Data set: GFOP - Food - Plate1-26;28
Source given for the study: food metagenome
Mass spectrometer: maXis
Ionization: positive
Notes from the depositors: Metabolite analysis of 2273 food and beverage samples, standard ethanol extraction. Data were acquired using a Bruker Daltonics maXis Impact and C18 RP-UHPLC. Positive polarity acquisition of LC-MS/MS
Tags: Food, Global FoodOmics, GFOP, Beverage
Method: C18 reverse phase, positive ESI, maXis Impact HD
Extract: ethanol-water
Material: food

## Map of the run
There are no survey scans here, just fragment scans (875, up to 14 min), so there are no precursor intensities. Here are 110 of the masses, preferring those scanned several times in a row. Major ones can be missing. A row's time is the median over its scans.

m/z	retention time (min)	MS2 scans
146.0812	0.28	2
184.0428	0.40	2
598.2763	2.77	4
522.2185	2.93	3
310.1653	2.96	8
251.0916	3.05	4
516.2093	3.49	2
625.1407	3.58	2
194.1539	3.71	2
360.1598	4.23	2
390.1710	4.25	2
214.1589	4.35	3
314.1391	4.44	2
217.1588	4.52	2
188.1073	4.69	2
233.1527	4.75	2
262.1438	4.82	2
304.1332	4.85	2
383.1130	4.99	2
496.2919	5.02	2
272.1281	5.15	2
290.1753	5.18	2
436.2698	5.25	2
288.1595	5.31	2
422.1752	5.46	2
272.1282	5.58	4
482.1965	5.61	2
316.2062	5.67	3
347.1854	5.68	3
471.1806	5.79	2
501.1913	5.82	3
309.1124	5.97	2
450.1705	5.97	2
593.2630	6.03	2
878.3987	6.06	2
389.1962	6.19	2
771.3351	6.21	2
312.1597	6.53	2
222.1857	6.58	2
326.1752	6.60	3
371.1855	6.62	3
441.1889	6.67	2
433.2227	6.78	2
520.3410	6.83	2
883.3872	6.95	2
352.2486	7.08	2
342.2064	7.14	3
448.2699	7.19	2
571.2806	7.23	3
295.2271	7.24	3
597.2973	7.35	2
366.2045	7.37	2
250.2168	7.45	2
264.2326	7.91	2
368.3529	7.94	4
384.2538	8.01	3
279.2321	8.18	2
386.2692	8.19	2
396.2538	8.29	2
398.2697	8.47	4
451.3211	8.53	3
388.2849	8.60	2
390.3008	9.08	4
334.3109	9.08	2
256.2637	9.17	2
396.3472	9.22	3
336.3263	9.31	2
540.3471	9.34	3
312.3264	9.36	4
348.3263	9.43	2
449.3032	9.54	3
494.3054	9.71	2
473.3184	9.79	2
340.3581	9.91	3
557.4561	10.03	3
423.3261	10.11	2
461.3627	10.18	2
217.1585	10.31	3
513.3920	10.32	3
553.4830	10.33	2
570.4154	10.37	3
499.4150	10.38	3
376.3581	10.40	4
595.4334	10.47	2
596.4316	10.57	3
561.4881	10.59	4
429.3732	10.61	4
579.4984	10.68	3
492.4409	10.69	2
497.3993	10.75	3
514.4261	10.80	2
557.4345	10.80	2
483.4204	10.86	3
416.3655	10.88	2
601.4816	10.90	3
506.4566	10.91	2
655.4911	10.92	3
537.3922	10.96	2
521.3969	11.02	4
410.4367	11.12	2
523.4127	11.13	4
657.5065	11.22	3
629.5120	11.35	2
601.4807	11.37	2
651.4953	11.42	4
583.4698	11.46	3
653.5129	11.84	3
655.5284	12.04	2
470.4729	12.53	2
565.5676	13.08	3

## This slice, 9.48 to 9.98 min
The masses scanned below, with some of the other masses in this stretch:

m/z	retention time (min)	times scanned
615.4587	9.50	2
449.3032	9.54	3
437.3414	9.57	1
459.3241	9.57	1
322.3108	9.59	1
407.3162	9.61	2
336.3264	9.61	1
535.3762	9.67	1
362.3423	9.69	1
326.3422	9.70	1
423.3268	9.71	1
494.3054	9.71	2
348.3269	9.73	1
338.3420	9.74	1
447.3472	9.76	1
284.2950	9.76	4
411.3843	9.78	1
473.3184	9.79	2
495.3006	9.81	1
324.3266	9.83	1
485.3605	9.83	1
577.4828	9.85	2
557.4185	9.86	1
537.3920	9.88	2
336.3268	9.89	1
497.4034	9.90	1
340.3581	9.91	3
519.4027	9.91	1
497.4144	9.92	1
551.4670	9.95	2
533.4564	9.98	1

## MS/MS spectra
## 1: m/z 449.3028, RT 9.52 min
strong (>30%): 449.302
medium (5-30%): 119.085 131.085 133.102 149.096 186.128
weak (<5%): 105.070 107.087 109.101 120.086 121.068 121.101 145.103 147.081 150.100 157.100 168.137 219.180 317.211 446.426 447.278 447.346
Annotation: Fragments with one fitting formula: 149.096 C10H13O+, 133.102 C10H13+, 121.101 C9H13+, 109.101 C8H13+, 105.070 C8H9+. No confident formula. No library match.

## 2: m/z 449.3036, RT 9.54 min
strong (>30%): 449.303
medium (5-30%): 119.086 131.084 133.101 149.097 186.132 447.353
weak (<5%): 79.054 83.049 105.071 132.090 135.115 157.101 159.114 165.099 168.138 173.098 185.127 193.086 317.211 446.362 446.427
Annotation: Fragments with one fitting formula: 168.138 C10H18NO+, 157.101 C12H13+, 133.101 C10H13+, 119.086 C9H11+, 83.049 C5H7O+. No confident formula. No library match.

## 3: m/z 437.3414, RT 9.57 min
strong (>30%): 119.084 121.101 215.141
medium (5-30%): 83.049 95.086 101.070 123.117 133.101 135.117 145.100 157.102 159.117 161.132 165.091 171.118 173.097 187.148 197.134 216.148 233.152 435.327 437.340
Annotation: Peaks explained: 165.091 C10H13O2+, 121.101 C9H13+. Composition C30H45O2+; not identified further.

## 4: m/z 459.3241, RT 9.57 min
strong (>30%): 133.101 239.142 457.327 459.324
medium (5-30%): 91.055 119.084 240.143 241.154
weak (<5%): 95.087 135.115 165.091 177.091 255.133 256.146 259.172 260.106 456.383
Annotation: Composition C30H44NaO2+; not identified further. Another ion of the same compound would help confirm this.

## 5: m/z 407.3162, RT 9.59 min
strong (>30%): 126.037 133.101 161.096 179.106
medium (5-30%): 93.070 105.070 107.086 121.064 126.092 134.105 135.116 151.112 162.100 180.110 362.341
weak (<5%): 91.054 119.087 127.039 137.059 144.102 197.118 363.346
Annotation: Fragment formulas: 179.106 C11H15O2+, 161.096 C11H13O+, 133.101 C10H13+. Ion C25H43O4+, likely [M+H]+ of C25H42O4; structure open. Confidence 0.89.
Chance of each structure for C25H42O4 [M+H]+: CCCCCCCCCCCCCC(=O)OC1CC(C)(C)C2=CC(=O)OC2(C)C1 (in silico): 0.21 | none of these: 0.79

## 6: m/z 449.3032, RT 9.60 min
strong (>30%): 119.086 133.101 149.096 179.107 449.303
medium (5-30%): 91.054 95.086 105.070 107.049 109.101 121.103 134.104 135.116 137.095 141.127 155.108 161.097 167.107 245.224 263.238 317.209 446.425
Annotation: Fragments: 179.107 C11H15O2+, 149.096 C10H13O+, 133.101 C10H13+. Ion formula probably C28H42NaO3+. Confidence 0.53.
Chance of each structure for C28H42O3 [M+Na]+: 5,8-Epidioxyergosta-6,9(11),22-trien-3-ol, CC(C)C(C)C=CC(C)C1CCC2C34C=CC5(CC(O)CCC5(C)C3=CCC12C)OO4: 0.14 | none of these: 0.86

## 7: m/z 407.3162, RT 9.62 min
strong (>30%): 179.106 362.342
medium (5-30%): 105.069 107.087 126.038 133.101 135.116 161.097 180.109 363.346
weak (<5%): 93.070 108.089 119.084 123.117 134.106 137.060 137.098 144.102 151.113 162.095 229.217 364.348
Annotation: Fragments with one fitting formula: 135.116 C10H15+, 133.101 C10H13+. No confident formula. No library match.

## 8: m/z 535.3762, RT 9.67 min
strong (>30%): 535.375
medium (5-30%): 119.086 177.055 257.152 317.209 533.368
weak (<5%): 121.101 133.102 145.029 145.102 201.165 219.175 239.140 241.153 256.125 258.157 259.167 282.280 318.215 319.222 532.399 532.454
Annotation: Ion formula probably C33H52NaO4+. Another ion of the same compound would help confirm this. Confidence 0.71.

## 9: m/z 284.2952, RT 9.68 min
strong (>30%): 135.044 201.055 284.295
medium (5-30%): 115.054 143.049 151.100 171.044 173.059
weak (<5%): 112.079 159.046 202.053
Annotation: Composition C18H38NO+; not identified further. A better scan would help confirm this. Some main peaks are unassigned, so the spectrum may be mixed.

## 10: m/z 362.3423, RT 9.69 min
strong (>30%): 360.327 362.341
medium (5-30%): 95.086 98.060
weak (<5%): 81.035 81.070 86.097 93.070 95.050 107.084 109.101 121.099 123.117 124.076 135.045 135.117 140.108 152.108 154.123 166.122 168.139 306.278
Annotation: Fragments: 98.060 C5H8NO+, 95.086 C7H11+. Composition C24H44NO+; not identified further.

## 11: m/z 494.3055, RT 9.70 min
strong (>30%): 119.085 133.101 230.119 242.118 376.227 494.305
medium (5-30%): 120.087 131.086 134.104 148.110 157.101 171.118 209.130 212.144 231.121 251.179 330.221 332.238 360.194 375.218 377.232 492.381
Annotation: Fragments with one fitting formula: 157.101 C12H13+, 133.101 C10H13+, 131.086 C10H11+, 119.085 C9H11+. No confident formula. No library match.

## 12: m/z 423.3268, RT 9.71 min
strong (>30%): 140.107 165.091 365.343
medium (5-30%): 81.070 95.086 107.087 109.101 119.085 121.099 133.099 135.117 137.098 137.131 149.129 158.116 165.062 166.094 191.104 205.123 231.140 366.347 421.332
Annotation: Ion formula probably C29H43O2+. A better scan would help confirm this. Confidence 0.75.
Chance of each structure: CC(C)=CCCC(C)=CC=CC(C)=CCCC1(C)CCc2c(C)c(O)c(C)c(C)c2O1 as [M+H]+: 0.14 | Vatiquinone, CC(C)=CCCC(C)=CCCC(C)=CCCC(C)(O)CCC1=C(C)C(=O)C(C)=C(C)C1=O as [M+H-H2O]+: 0.13 | none of these: 0.73

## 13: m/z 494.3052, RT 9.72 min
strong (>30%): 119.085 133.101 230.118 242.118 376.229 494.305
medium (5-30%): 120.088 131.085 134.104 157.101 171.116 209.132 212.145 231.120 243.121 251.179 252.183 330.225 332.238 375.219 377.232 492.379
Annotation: Fragments with one fitting formula: 157.101 C12H13+, 133.101 C10H13+, 119.085 C9H11+. No confident formula. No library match.

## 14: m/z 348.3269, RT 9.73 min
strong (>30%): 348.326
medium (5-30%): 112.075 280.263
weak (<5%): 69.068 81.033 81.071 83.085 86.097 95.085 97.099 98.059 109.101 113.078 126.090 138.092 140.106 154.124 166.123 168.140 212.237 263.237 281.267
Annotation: Neutral losses: C5H8 to 280.263. Fragment formulas: 280.263 C18H34NO+, 138.092 C8H12NO+, 112.075 C6H10NO+, 95.085 C7H11+. Ion formula probably C23H42NO+. Confidence 0.80.

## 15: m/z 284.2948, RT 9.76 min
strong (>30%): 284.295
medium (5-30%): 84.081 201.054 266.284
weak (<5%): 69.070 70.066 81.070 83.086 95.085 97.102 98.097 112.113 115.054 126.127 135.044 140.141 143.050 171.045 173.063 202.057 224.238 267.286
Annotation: Neutral losses: H2O to 266.284. Assigned product ions: 266.284 C18H36N+, 84.081 C5H10N+. Ion C18H38NO+, likely [M+H]+ of C18H37NO; structure open. Confidence 0.84.

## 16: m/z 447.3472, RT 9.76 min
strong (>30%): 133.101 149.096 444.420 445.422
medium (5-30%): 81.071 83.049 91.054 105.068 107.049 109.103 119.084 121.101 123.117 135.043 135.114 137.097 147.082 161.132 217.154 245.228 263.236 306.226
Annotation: Fragments: 161.132 C12H17+, 149.096 C10H13O+, 133.101 C10H13+, 121.101 C9H13+, 107.049 C7H7O+, 83.049 C5H7O+. Ion formula probably C28H47O4+. Some main peaks are unassigned, so the spectrum may be mixed.

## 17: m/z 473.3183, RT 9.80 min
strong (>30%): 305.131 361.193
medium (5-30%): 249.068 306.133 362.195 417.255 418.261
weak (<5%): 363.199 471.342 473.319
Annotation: Peaks explained: 361.193 C21H30O3P+, 305.131 C17H22O3P+. Ion C29H46O3P+, likely [M+H]+ of C29H45O3P; structure open. Confidence 0.94. Class: Benzene and substituted derivatives.
Chance of each structure for C29H45O3P [M+H]+: CC(C)(C)c1ccc(OP(C)(=O)Oc2ccc(C(C)(C)C)cc2C(C)(C)C)c(C(C)(C)C)c1: 0.25 | bis(2,4-ditert-butylphenyl) methyl phosphite, COP(Oc1ccc(C(C)(C)C)cc1C(C)(C)C)Oc1ccc(C(C)(C)C)cc1C(C)(C)C: 0.14 | Cc1cc(C(C)(C)C)c(OP(O)Oc2ccc(C(C)(C)C)cc2C(C)(C)C)c(C(C)(C)C)c1: 0.11 | none of these: 0.50

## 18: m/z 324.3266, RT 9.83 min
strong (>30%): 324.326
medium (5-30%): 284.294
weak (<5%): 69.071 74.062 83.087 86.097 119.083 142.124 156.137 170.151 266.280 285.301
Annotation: Tentative formulas, best first: C21H42NO+ 0.74. Top candidate: [M+H]+ of C21H41NO. Under C21H42NO+: peaks explained: 284.294 C18H38NO+, 86.097 C5H12N+. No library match.

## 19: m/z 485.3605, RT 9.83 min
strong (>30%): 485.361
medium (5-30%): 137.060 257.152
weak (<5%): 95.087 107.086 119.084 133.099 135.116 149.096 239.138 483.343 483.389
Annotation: Peaks explained: 149.096 C10H13O+, 137.060 C8H9O2+. Ion formula probably C29H50NaO4+.

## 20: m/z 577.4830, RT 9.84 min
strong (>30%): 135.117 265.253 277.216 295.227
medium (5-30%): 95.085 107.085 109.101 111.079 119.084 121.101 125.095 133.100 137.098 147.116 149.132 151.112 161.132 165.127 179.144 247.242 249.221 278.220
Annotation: Ion formula probably C36H65O5+. Confidence 0.63.

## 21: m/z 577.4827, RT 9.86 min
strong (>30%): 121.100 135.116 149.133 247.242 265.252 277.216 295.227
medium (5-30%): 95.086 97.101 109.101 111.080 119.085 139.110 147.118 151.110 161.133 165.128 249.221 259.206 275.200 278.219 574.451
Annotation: Assigned ions: 295.227 C18H31O3+, 277.216 C18H29O2+, 265.252 C18H33O+, 149.133 C11H17+, 135.116 C10H15+, 121.100 C9H13+. Ion formula probably C36H65O5+. Confidence 0.63.

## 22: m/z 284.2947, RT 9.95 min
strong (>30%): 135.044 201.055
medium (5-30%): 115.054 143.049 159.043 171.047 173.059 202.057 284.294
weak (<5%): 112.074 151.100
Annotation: Composition C18H38NO+; not identified further. A better scan would help confirm this. Some main peaks are unassigned, so the spectrum may be mixed.

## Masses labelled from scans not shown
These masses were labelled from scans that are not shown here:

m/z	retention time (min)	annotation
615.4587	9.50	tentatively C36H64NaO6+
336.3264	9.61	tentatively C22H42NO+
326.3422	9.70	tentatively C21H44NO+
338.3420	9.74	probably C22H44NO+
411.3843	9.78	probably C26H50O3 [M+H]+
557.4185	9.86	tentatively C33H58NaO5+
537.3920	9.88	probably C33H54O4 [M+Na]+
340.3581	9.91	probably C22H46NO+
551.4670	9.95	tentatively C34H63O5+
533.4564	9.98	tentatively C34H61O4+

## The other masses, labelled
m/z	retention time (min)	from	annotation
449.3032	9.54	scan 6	tentatively C28H42NaO3+
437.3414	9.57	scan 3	probably C30H45O2+
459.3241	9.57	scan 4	probably C30H44NaO2+
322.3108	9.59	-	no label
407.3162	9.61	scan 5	probably C25H42O4 [M+H]+
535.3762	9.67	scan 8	tentatively C33H52NaO4+
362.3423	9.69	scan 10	probably C24H44NO+
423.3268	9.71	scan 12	tentatively C29H43O2+
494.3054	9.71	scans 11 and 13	no label
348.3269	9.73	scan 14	tentatively C23H42NO+
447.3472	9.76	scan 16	tentatively C28H47O4+ (the spectrum may be mixed)
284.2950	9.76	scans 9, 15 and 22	probably C18H37NO [M+H]+
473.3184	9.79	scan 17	probably C29H45O3P [M+H]+
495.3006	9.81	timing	probably [M+Na]+ of the molecule that gives 473.3184 (C29H45O3P)
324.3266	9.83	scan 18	no label
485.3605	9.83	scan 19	tentatively C29H50NaO4+
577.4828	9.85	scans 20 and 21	tentatively C36H65O5+
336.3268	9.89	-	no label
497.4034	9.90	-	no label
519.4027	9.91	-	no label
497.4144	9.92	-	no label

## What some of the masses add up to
- At 9.79 min, 2 masses probably come from one molecule, C29H45O3P: 473.3184 [M+H]+ and 495.3006 [M+Na]+.